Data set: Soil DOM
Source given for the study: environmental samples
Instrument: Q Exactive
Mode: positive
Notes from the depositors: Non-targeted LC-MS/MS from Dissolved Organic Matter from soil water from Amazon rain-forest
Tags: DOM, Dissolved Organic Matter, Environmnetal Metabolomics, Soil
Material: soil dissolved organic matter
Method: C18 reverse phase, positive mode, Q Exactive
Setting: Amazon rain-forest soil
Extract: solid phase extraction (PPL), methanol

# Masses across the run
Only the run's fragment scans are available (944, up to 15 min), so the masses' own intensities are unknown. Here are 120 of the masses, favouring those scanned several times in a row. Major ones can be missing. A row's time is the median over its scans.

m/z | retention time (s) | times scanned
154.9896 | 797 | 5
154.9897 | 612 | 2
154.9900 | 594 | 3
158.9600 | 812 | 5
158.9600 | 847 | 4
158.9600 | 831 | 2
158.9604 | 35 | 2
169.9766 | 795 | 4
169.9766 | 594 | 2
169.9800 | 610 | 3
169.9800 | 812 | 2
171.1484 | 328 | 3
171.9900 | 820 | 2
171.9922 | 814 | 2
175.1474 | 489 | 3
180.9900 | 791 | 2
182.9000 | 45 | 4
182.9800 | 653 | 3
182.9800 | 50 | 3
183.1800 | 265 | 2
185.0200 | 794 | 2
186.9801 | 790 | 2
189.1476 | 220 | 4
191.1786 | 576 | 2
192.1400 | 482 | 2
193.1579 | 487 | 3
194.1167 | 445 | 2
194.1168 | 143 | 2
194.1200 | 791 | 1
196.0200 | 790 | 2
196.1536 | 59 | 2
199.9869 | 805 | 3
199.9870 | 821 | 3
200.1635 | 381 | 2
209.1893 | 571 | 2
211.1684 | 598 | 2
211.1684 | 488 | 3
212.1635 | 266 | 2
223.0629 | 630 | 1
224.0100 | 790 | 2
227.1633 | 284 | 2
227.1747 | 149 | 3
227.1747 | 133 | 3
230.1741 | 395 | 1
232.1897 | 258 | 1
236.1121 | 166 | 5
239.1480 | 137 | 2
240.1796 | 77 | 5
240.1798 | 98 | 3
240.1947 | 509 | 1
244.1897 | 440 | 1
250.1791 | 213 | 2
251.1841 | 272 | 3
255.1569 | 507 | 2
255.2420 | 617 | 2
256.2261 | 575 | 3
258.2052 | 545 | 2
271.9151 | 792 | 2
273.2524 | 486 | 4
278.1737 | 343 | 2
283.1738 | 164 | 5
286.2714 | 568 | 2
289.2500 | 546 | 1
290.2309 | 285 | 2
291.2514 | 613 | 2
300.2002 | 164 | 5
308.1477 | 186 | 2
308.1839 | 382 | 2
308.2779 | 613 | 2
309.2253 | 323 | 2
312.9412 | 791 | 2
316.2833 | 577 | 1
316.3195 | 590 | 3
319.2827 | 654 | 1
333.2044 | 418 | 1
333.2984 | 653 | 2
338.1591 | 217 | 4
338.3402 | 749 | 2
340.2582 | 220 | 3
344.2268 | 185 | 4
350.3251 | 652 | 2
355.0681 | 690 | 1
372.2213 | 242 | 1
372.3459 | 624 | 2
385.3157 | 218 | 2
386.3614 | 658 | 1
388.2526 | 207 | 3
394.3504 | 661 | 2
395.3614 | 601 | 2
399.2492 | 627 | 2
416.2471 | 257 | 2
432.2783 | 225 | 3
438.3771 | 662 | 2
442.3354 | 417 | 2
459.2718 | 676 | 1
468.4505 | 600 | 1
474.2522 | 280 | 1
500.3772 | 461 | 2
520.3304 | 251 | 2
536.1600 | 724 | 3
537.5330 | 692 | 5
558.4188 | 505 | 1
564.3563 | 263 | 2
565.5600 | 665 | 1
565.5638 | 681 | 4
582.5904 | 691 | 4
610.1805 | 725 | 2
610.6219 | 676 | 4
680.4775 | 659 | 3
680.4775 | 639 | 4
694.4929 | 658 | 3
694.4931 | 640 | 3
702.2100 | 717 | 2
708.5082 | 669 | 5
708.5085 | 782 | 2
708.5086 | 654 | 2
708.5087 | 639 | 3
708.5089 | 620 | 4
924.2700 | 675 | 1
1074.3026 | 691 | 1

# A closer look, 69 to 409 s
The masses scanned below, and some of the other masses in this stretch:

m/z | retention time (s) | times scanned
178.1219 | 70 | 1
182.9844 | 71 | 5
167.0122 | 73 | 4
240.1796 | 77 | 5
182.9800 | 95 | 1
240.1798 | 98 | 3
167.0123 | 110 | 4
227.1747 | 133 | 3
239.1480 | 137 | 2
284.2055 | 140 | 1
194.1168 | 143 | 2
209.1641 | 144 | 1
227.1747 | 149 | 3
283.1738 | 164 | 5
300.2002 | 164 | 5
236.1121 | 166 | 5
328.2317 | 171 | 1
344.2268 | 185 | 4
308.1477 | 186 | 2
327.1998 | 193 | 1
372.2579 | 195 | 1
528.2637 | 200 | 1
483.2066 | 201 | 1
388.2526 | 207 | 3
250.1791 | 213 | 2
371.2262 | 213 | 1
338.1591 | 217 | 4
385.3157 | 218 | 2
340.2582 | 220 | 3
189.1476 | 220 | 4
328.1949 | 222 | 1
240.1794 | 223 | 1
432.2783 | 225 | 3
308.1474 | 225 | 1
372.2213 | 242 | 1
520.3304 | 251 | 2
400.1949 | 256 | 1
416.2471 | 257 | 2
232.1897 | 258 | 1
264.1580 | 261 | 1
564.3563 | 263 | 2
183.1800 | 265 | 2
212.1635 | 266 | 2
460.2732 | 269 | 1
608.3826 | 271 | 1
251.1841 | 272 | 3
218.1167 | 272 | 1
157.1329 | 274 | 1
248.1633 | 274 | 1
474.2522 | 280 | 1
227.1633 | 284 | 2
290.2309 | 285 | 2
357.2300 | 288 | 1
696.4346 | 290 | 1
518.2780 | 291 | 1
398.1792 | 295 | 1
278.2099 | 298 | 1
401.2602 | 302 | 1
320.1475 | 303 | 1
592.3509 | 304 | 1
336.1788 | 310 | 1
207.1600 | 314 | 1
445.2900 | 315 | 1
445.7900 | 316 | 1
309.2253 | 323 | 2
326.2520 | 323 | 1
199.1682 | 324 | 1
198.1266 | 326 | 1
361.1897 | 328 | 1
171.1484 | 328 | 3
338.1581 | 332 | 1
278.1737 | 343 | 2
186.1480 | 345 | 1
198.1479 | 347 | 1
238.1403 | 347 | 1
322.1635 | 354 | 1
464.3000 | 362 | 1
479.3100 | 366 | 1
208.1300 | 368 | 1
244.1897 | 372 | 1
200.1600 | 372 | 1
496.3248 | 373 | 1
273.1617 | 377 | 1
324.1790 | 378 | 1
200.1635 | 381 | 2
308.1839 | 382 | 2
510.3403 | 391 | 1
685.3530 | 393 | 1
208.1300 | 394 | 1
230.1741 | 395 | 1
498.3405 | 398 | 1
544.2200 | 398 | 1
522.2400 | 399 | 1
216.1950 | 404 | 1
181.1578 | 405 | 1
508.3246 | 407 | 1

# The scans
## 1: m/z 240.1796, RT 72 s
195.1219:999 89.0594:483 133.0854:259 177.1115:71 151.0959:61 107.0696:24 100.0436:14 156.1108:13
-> Likely 3,6,9,12-Tetraoxatetradecan-1-ol, CCOCCOCCOCCOCCO (C10H22O5, [M+NH4]+). Estimated probability 0.73. Likely class: Organooxygen compounds.
Peaks: m/z 89.0594 C4H9O2+; m/z 151.0959 C6H15O4+ (piece *OCCOCCOCCO); m/z 177.1115 C8H17O4+; m/z 195.1219 C8H19O5+
Structure candidates for C10H22O5 [M+NH4]+, most likely first: 3,6,9,12-Tetraoxatetradecan-1-ol, CCOCCOCCOCCOCCO (73%); something else (27%)

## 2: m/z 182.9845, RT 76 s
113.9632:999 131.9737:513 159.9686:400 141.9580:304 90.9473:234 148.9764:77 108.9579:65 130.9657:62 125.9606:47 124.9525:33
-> Likely inorganic or metal-containing ion. Estimated probability 0.80.

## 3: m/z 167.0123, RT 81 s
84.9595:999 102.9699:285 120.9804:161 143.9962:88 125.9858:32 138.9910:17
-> Likely inorganic or metal-containing ion. Estimated probability 0.80.

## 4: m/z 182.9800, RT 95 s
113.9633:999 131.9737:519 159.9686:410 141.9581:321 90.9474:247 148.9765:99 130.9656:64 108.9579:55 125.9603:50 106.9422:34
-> Likely inorganic or metal-containing ion. Estimated probability 0.80.

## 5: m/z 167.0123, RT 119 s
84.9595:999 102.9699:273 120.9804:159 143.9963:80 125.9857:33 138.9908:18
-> Likely inorganic or metal-containing ion. Estimated probability 0.80.

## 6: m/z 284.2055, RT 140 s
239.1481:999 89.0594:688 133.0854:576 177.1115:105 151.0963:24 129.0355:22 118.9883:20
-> [M+NH4]+ of C12H26O6; best candidate, uncertain: 3,6,9,12,15-Pentaoxaheptadecan-1-ol, CCOCCOCCOCCOCCOCCO. Estimated probability 0.55. Likely class: Organooxygen compounds.
Peaks: m/z 89.0594 C4H9O2+; m/z 133.0854 C6H13O3+; m/z 239.1481 C10H23O6+
Structure candidates for C12H26O6 [M+NH4]+, most likely first: 3,6,9,12,15-Pentaoxaheptadecan-1-ol, CCOCCOCCOCCOCCOCCO (55%); something else (45%)

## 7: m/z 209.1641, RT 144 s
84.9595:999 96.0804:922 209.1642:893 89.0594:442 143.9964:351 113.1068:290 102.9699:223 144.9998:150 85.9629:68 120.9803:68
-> Composition C12H21N2O+; not identified further. Another ion of the same compound would help confirm this.

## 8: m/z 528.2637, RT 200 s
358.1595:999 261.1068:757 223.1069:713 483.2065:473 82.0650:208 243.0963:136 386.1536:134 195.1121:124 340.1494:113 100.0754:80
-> Mass differences fit C2H7N to 483.2065. Small ions: 100.0754 C5H10NO+, 82.0650 C5H8N+. Formula: undetermined. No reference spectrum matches.

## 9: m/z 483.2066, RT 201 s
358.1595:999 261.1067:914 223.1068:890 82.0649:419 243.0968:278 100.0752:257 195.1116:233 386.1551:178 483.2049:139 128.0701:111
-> Small ions: 128.0701 C6H10NO2+, 100.0752 C5H10NO+, 82.0649 C5H8N+. Formula candidates: C21H31N4O9+, score 0.14. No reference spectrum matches.

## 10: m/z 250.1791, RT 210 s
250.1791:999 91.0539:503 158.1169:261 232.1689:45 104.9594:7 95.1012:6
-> Composition C15H24NO2+; not identified further. Estimated probability 0.99.
Peaks: m/z 91.0539 C7H7+; m/z 158.1169 C8H16NO2+; m/z 232.1689 C15H22NO+; m/z 250.1791 precursor

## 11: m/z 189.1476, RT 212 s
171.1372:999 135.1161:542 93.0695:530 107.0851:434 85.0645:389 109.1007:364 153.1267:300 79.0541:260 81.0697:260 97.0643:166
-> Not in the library, but it fragments like gamma-Decalactone (CCCCCCC1CCC(=O)O1) offset by +18.0106 = +H2O. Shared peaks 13, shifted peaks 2. Ion formula C10H21O3+. The link is tentative.
Peaks: m/z 79.0541 C6H7+; m/z 81.0697 C6H9+; m/z 85.0645 C5H9O+; m/z 93.0695 C7H9+; m/z 97.0643 C6H9O+; m/z 107.0851 C8H11+; m/z 109.1007 C8H13+; m/z 135.1161 C10H15+; m/z 153.1267 C10H17O+; m/z 171.1372 C10H19O2+

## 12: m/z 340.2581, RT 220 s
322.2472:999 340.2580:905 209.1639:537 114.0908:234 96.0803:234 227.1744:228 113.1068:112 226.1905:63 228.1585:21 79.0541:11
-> Composition C18H34N3O3+; not identified further. Estimated probability 0.99. Likely class: Lactams.
Peaks: m/z 96.0803 C6H10N+; m/z 113.1068 C6H13N2+; m/z 114.0908 C6H12NO+; m/z 209.1639 C12H21N2O+; m/z 226.1905 C12H24N3O+; m/z 227.1744 C12H23N2O2+; m/z 322.2472 C18H32N3O2+; m/z 340.2580 precursor

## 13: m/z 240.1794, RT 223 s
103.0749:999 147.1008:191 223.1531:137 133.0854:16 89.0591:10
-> [M+NH4]+ of C10H22O5: Tetraglyme, COCCOCCOCCOCCOC. Estimated probability 0.97. Likely class: Organooxygen compounds.
Peaks: m/z 103.0749 C5H11O2+ (piece *CCOCCOC); m/z 147.1008 C7H15O3+ (piece *CCOCCOCCOC); m/z 223.1531 C10H23O5+
Structure candidates for C10H22O5 [M+NH4]+, most likely first: Tetraglyme, COCCOCCOCCOCCOC (97%); something else (3%)

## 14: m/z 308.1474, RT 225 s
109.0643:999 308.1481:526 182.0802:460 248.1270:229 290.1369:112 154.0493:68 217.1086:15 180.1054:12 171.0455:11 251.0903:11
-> Likely formula C16H21NO5 ([M+H]+, ion C16H22NO5+). Estimated probability 0.87.
Peaks: m/z 109.0643 C7H9O+; m/z 154.0493 C7H8NO3+; m/z 182.0802 C9H12NO3+; m/z 248.1270 C14H18NO3+; m/z 290.1369 C16H20NO4+; m/z 308.1481 precursor

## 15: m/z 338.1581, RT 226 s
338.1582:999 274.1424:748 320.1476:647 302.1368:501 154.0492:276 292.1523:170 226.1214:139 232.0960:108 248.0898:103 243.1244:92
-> Likely formula C17H23NO6 ([M+H]+, ion C17H24NO6+). Estimated probability 0.98.
Peaks: m/z 154.0492 C7H8NO3+; m/z 226.1214 C15H16NO+; m/z 232.0960 C13H14NO3+; m/z 243.1244 C15H17NO2+•; m/z 248.0898 C13H14NO4+; m/z 274.1424 C16H20NO3+; m/z 292.1523 C16H22NO4+; m/z 302.1368 C17H20NO4+; m/z 320.1476 C17H22NO5+; m/z 338.1582 precursor

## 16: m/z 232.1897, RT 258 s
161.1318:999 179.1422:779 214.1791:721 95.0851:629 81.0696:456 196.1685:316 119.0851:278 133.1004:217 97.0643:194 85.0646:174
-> Composition C12H26NO3+; not identified further. Estimated probability 0.97.
Peaks: m/z 81.0696 C6H9+; m/z 85.0646 C5H9O+; m/z 95.0851 C7H11+; m/z 97.0643 C6H9O+; m/z 119.0851 C9H11+; m/z 133.1004 C10H13+; m/z 161.1318 C12H17+; m/z 179.1422 C12H19O+; m/z 196.1685 C12H22NO+; m/z 214.1791 C12H24NO2+

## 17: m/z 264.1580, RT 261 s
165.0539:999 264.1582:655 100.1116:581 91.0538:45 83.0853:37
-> Likely formula C15H21NO3 ([M+H]+, ion C15H22NO3+). Estimated probability 0.97.
Peaks: m/z 91.0538 C7H7+; m/z 100.1116 C6H14N+; m/z 165.0539 C9H9O3+; m/z 264.1582 precursor

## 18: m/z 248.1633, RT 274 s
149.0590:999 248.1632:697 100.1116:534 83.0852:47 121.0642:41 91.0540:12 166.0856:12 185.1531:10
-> Likely formula C15H21NO2 ([M+H]+, ion C15H22NO2+). Estimated probability 0.96. Likely class: Organooxygen compounds.
Peaks: m/z 83.0852 C6H11+; m/z 100.1116 C6H14N+; m/z 121.0642 C8H9O+; m/z 149.0590 C9H9O2+; m/z 248.1632 precursor

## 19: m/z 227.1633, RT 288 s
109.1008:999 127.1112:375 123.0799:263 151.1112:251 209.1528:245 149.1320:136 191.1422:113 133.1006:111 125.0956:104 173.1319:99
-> Composition C13H23O3+; not identified further. Estimated probability 1.00.
Peaks: m/z 109.1008 C8H13+; m/z 123.0799 C8H11O+; m/z 125.0956 C8H13O+; m/z 127.1112 C8H15O+; m/z 133.1006 C10H13+; m/z 149.1320 C11H17+; m/z 151.1112 C10H15O+; m/z 173.1319 C13H17+; m/z 191.1422 C13H19O+; m/z 209.1528 C13H21O2+

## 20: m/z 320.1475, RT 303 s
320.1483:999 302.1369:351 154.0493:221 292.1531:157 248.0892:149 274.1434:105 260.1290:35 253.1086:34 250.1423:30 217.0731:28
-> Likely formula C17H21NO5 ([M+H]+, ion C17H22NO5+). Estimated probability 0.86.
Peaks: m/z 154.0493 C7H8NO3+; m/z 250.1423 C14H20NO3+; m/z 274.1434 C16H20NO3+; m/z 292.1531 C16H22NO4+; m/z 302.1369 C17H20NO4+; m/z 320.1483 precursor

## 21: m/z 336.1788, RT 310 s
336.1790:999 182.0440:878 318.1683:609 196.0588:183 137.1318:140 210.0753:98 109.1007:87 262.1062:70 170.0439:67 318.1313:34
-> Likely formula C18H25NO5 ([M+H]+, ion C18H26NO5+). Estimated probability 0.82.
Peaks: m/z 109.1007 C8H13+; m/z 137.1318 C10H17+; m/z 170.0439 C7H8NO4+; m/z 182.0440 C8H8NO4+; m/z 196.0588 C9H10NO4+; m/z 210.0753 C10H12NO4+; m/z 262.1062 C14H16NO4+; m/z 318.1683 C18H24NO4+; m/z 336.1790 precursor

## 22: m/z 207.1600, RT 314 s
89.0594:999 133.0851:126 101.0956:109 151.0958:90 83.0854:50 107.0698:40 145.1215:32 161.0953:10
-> Small ions: 133.0851 C6H13O3+, 101.0956 C6H13O+, 89.0594 C4H9O2+. Formula: undetermined. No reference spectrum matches.

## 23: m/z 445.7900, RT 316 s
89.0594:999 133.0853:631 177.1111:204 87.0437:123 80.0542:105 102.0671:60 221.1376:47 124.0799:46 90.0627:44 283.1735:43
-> Small ions: 133.0853 C6H13O3+, 89.0594 C4H9O2+, 87.0437 C4H7O2+. Formula: undetermined. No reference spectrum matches.

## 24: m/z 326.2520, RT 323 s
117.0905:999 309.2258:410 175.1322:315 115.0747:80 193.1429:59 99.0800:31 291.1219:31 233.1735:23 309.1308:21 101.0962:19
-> [M+NH4]+ of C15H32O6; a weak lead is PPG (5), CC(O)COC(C)COC(C)COC(C)COC(C)CO or something close to it. Estimated probability 0.57. Likely class: Organooxygen compounds.
Peaks: m/z 115.0747 C6H11O2+; m/z 117.0905 C6H13O2+; m/z 175.1322 C9H19O3+; m/z 193.1429 C9H21O4+; m/z 309.2258 C15H33O6+
Structure candidates for C15H32O6 [M+NH4]+, most likely first: PPG (5), CC(O)COC(C)COC(C)COC(C)COC(C)CO (33%); OCCCOCCCOCCCOCCCOCCCO (22%); CC(O)COCC(C)OCC(C)OCC(C)OCC(C)O (in silico) (6%); CC(O)COC(C)COCC(C)OCC(C)OCC(C)O (4%); CC(O)COCC(C)OC(C)COCC(C)OC(C)CO (3%); something else (32%)

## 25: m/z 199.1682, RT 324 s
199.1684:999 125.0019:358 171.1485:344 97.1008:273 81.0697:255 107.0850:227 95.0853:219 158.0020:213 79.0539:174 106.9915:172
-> Composition C12H23O2+; not identified further. Estimated probability 1.00.
Peaks: m/z 79.0539 C6H7+; m/z 81.0697 C6H9+; m/z 95.0853 C7H11+; m/z 97.1008 C7H13+; m/z 107.0850 C8H11+; m/z 199.1684 precursor
Structure candidates for C12H22O2 [M+H]+, most likely first: 7-Hexyloxepan-2-one, CCCCCCC1CCCCC(=O)O1 (24%); gamma-Dodecalactone, CCCCCCCCC1CCC(=O)O1 (5%); something else (71%)

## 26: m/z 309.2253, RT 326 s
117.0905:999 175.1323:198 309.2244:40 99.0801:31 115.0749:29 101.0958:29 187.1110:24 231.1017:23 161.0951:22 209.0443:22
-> Elutes with scan 24, and together they fit one molecule, C15H32O6, as [M+NH4]+ there and [M+H]+ here. So this ion is probably C15H33O6+.
Peaks: m/z 117.0905 C6H13O2+; m/z 175.1323 C9H19O3+; m/z 309.2244 precursor
Structure candidates for C15H32O6 [M+H]+, most likely first: PPG (5), CC(O)COC(C)COC(C)COC(C)COC(C)CO (20%); OCCCOCCCOCCCOCCCOCCCO (10%); CC(O)COCC(C)OC(C)COCC(C)OC(C)CO (8%); CC(O)COC(C)COCC(C)OCC(C)OCC(C)O (5%); CC(O)COCC(C)OCC(C)OCC(C)OCC(C)O (in silico) (3%); something else (54%)

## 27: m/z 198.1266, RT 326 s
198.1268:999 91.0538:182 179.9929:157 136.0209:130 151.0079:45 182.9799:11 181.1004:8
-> Composition C14H16N+; not identified further.

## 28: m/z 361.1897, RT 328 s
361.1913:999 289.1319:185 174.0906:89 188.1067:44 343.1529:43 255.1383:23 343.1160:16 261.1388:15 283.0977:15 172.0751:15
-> Best ion formula, uncertain: C23H25N2O2+. Estimated probability 0.62.
Peaks: m/z 172.0751 C11H10NO+; m/z 174.0906 C11H12NO+; m/z 188.1067 C12H14NO+; m/z 289.1319 C19H17N2O+; m/z 361.1913 precursor
Structure candidates for C23H24N2O2 [M+H]+, most likely first: COc1ccc2c(c1)C1=NN(C(C)=CC(C)=O)C(c3ccccc3)C1CC2 (10%); COc1ccc2c3c([nH]c2c1)C(C=C1C=C(C(C)C)C(=O)C=C1C)=NCC3 (4%); COc1ccc2c(c1)CCC1C2=NN(C(C)=CC(C)=O)C1c1ccccc1 (4%); something else (82%)

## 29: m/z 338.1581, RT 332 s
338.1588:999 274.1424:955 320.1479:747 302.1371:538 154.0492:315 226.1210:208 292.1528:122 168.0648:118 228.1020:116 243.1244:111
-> Likely formula C17H23NO6 ([M+H]+, ion C17H24NO6+). Estimated probability 0.98.
Peaks: m/z 154.0492 C7H8NO3+; m/z 168.0648 C8H10NO3+; m/z 226.1210 C15H16NO+; m/z 228.1020 C14H14NO2+; m/z 243.1244 C15H17NO2+•; m/z 274.1424 C16H20NO3+; m/z 292.1528 C16H22NO4+; m/z 302.1371 C17H20NO4+; m/z 320.1479 C17H22NO5+; m/z 338.1588 precursor

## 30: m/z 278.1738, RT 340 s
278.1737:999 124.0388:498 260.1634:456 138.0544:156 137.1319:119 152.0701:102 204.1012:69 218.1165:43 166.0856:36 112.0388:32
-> Likely formula C16H23NO3 ([M+H]+, ion C16H24NO3+). Estimated probability 0.99.
Peaks: m/z 112.0388 C5H6NO2+; m/z 124.0388 C6H6NO2+; m/z 137.1319 C10H17+; m/z 138.0544 C7H8NO2+; m/z 152.0701 C8H10NO2+; m/z 166.0856 C9H12NO2+; m/z 204.1012 C12H14NO2+; m/z 218.1165 C13H16NO2+; m/z 260.1634 C16H22NO2+; m/z 278.1737 precursor

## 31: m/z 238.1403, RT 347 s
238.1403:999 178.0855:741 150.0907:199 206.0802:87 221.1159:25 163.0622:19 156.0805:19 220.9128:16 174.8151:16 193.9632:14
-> Composition C11H21NNaO3+; not identified further. Another ion of the same compound would help confirm this.

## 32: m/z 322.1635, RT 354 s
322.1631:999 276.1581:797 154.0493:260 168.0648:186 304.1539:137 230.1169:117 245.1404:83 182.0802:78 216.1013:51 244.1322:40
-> Likely formula C17H23NO5 ([M+H]+, ion C17H24NO5+). Estimated probability 0.96.
Peaks: m/z 154.0493 C7H8NO3+; m/z 168.0648 C8H10NO3+; m/z 182.0802 C9H12NO3+; m/z 216.1013 C13H14NO2+; m/z 230.1169 C14H16NO2+; m/z 244.1322 C15H18NO2+; m/z 245.1404 C15H19NO2+•; m/z 276.1581 C16H22NO3+; m/z 304.1539 C17H22NO4+; m/z 322.1631 precursor

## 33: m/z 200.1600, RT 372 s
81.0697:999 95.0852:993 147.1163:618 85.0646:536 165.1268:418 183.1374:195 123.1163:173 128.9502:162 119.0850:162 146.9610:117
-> Formula: undetermined. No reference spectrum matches.

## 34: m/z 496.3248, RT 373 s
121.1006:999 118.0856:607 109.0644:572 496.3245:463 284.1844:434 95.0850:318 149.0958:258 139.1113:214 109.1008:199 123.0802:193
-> Best ion formula, uncertain: C27H46NO7+. Estimated probability 0.76.
Peaks: m/z 95.0850 C7H11+; m/z 109.0644 C7H9O+; m/z 109.1008 C8H13+; m/z 118.0856 C5H12NO2+; m/z 121.1006 C9H13+; m/z 123.0802 C8H11O+; m/z 139.1113 C9H15O+; m/z 149.0958 C10H13O+; m/z 284.1844 C15H26NO4+; m/z 496.3245 precursor

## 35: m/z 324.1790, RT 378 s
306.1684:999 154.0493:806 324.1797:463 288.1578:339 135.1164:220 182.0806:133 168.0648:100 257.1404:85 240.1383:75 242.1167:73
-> Likely formula C17H25NO5 ([M+H]+, ion C17H26NO5+). Estimated probability 0.92.
Peaks: m/z 135.1164 C10H15+; m/z 154.0493 C7H8NO3+; m/z 168.0648 C8H10NO3+; m/z 182.0806 C9H12NO3+; m/z 240.1383 C16H18NO+; m/z 242.1167 C15H16NO2+; m/z 288.1578 C17H22NO3+; m/z 306.1684 C17H24NO4+; m/z 324.1797 precursor

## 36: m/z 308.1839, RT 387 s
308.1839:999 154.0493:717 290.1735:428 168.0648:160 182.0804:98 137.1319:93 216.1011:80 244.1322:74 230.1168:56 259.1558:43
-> Likely formula C17H25NO4 ([M+H]+, ion C17H26NO4+). Estimated probability 0.99.
Peaks: m/z 137.1319 C10H17+; m/z 154.0493 C7H8NO3+; m/z 168.0648 C8H10NO3+; m/z 182.0804 C9H12NO3+; m/z 230.1168 C14H16NO2+; m/z 244.1322 C15H18NO2+; m/z 290.1735 C17H24NO3+; m/z 308.1839 precursor

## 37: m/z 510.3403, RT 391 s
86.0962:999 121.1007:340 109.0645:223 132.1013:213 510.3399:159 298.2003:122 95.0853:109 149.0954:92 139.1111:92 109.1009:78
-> Best ion formula, uncertain: C28H48NO7+. Estimated probability 0.85.
Peaks: m/z 86.0962 C5H12N+; m/z 95.0853 C7H11+; m/z 109.0645 C7H9O+; m/z 109.1009 C8H13+; m/z 121.1007 C9H13+; m/z 132.1013 C6H14NO2+; m/z 139.1111 C9H15O+; m/z 149.0954 C10H13O+; m/z 298.2003 C16H28NO4+; m/z 510.3399 precursor

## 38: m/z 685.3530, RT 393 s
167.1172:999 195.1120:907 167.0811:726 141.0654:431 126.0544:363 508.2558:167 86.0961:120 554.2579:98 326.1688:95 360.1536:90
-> Best ion formula, uncertain: C34H49N6O9+. Estimated probability 0.58.
Peaks: m/z 86.0961 C5H12N+; m/z 126.0544 C6H8NO2+; m/z 141.0654 C6H9N2O2+; m/z 167.0811 C8H11N2O2+; m/z 167.1172 C9H15N2O+; m/z 195.1120 C10H15N2O2+; m/z 326.1688 C15H24N3O5+; m/z 360.1536 C18H22N3O5+; m/z 508.2558 C32H34N3O3+; m/z 554.2579 C28H36N5O7+

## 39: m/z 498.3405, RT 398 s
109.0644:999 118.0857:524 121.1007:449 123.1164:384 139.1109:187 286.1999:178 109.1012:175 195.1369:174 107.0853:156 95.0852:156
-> Composition C27H48NO7+; not identified further. Estimated probability 0.96.
Peaks: m/z 95.0852 C7H11+; m/z 107.0853 C8H11+; m/z 109.0644 C7H9O+; m/z 109.1012 C8H13+; m/z 118.0857 C5H12NO2+; m/z 121.1007 C9H13+; m/z 123.1164 C9H15+; m/z 139.1109 C9H15O+; m/z 195.1369 C12H19O2+; m/z 286.1999 C15H28NO4+

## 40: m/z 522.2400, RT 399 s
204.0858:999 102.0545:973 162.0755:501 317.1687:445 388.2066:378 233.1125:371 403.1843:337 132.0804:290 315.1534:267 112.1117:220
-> Small ions: 162.0755 C6H12NO4+, 132.0804 C9H10N+, 112.1117 C7H14N+, 102.0545 C4H8NO2+. Formula: undetermined. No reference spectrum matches.

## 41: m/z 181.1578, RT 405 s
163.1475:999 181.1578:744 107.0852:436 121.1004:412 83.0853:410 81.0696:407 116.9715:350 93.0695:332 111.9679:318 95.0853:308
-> Composition C12H21O+; not identified further. Estimated probability 1.00.
Peaks: m/z 81.0696 C6H9+; m/z 83.0853 C6H11+; m/z 93.0695 C7H9+; m/z 95.0853 C7H11+; m/z 107.0852 C8H11+; m/z 121.1004 C9H13+; m/z 163.1475 C12H19+; m/z 181.1578 precursor

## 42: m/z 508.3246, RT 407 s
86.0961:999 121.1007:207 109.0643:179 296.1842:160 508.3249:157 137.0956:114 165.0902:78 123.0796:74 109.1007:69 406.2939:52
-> Composition C28H46NO7+; not identified further. Estimated probability 0.94.
Peaks: m/z 86.0961 C5H12N+; m/z 109.0643 C7H9O+; m/z 109.1007 C8H13+; m/z 121.1007 C9H13+; m/z 123.0796 C8H11O+; m/z 137.0956 C9H13O+; m/z 165.0902 C10H13O2+; m/z 296.1842 C16H26NO4+; m/z 406.2939 C24H40NO4+; m/z 508.3249 precursor

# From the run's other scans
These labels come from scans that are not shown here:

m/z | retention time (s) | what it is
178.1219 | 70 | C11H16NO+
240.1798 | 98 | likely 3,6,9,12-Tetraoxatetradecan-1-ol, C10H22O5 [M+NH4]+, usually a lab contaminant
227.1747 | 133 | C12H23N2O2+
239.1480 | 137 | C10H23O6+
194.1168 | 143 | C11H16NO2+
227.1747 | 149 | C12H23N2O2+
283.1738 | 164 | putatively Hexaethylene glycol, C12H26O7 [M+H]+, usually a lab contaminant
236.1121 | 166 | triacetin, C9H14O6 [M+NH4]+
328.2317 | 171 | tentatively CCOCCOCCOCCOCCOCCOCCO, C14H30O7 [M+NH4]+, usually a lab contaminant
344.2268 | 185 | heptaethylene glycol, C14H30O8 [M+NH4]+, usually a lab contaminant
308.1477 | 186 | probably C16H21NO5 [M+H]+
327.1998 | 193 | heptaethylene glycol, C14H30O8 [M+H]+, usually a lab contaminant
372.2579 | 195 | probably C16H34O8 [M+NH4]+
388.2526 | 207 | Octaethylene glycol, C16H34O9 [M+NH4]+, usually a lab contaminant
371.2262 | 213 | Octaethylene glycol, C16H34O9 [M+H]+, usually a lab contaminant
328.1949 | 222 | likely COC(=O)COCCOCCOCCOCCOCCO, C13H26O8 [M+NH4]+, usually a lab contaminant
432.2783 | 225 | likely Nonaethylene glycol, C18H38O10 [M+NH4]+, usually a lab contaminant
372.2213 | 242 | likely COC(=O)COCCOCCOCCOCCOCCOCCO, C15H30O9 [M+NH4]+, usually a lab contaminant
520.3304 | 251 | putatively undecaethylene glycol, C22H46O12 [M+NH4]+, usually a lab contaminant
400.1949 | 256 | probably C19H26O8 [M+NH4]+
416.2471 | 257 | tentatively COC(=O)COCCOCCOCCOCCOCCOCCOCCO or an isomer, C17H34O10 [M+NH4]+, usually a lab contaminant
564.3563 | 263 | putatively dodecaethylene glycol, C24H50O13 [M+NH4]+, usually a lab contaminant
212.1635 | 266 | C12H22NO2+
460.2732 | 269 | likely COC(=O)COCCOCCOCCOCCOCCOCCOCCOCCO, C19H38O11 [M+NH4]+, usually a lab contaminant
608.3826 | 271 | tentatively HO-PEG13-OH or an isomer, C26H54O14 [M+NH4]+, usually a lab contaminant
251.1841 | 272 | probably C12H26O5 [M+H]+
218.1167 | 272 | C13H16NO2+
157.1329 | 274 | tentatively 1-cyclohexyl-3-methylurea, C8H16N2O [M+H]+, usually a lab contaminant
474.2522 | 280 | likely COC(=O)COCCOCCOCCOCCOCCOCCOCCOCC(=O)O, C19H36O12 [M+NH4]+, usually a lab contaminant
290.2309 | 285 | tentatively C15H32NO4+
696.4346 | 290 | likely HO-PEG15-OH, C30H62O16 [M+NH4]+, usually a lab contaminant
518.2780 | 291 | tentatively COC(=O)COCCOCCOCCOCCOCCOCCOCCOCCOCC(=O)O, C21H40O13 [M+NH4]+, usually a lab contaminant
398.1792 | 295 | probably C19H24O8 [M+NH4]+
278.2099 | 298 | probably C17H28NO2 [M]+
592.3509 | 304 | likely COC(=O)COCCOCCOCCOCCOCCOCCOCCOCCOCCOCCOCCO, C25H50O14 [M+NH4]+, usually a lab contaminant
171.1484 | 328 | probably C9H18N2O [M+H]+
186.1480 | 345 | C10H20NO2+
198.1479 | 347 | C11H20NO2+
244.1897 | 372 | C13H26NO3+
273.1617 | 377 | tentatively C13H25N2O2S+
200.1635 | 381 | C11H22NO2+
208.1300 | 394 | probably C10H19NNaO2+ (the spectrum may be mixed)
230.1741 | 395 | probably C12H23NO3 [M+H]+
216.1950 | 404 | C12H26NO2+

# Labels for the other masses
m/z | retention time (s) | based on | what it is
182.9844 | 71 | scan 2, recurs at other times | probably an inorganic or metal-containing ion (perhaps background, or a peak's tail)
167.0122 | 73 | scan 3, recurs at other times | probably an inorganic or metal-containing ion (perhaps background, or a peak's tail)
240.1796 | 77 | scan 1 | likely 3,6,9,12-Tetraoxatetradecan-1-ol, C10H22O5 [M+NH4]+, usually a lab contaminant
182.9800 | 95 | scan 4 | probably an inorganic or metal-containing ion
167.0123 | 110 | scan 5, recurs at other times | probably an inorganic or metal-containing ion (perhaps background, or a peak's tail)
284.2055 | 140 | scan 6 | tentatively 3,6,9,12,15-Pentaoxaheptadecan-1-ol, C12H26O6 [M+NH4]+, usually a lab contaminant
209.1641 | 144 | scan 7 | probably C12H21N2O+
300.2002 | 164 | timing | probably [M+NH4]+ of the molecule that gives 283.1738 (putatively Hexaethylene glycol), usually a lab contaminant
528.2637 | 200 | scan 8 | unknown
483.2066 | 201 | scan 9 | unknown
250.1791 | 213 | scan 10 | C15H24NO2+
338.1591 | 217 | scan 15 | probably C17H23NO6 [M+H]+
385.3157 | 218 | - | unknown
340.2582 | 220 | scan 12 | C18H34N3O3+
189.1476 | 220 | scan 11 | C10H21O3+
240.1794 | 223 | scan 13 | Tetraglyme, C10H22O5 [M+NH4]+, usually a lab contaminant
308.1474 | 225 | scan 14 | probably C16H21NO5 [M+H]+
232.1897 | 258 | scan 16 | C12H26NO3+
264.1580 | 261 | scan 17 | probably C15H21NO3 [M+H]+
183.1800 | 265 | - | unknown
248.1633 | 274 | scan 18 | probably C15H21NO2 [M+H]+
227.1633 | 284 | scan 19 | C13H23O3+
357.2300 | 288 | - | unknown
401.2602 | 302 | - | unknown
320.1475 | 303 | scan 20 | probably C17H21NO5 [M+H]+
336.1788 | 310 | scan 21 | probably C18H25NO5 [M+H]+
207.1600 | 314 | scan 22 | unknown
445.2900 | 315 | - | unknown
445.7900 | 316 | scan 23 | unknown
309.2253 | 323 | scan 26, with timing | probably [M+H]+ of the molecule that gives 326.2520 (tentatively PPG (5) or an isomer), usually a lab contaminant
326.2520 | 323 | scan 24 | tentatively PPG (5) or an isomer, C15H32O6 [M+NH4]+, usually a lab contaminant
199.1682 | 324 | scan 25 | C12H23O2+
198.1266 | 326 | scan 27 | probably C14H16N+
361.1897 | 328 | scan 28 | tentatively C23H25N2O2+
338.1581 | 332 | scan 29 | probably C17H23NO6 [M+H]+
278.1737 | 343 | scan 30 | probably C16H23NO3 [M+H]+
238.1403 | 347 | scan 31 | probably C11H21NNaO3+
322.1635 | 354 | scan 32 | probably C17H23NO5 [M+H]+
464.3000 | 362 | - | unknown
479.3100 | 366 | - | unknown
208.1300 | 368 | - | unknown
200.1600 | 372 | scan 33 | unknown
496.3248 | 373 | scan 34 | tentatively C27H46NO7+
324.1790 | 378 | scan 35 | probably C17H25NO5 [M+H]+
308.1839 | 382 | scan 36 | probably C17H25NO4 [M+H]+
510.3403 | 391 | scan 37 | tentatively C28H48NO7+
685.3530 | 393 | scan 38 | tentatively C34H49N6O9+
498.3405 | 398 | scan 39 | C27H48NO7+
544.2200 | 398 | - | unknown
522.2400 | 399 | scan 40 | unknown
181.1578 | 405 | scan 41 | C12H21O+
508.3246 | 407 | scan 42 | C28H46NO7+

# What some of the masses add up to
- At 164 s, 2 masses probably come from one molecule, putatively Hexaethylene glycol (C12H26O7), usually a lab contaminant: 283.1738 [M+H]+ and 300.2002 [M+NH4]+.
- At 323 s, 2 masses probably come from one molecule, tentatively PPG (5) or an isomer (C15H32O6), usually a lab contaminant: 326.2520 [M+NH4]+ and 309.2253 [M+H]+.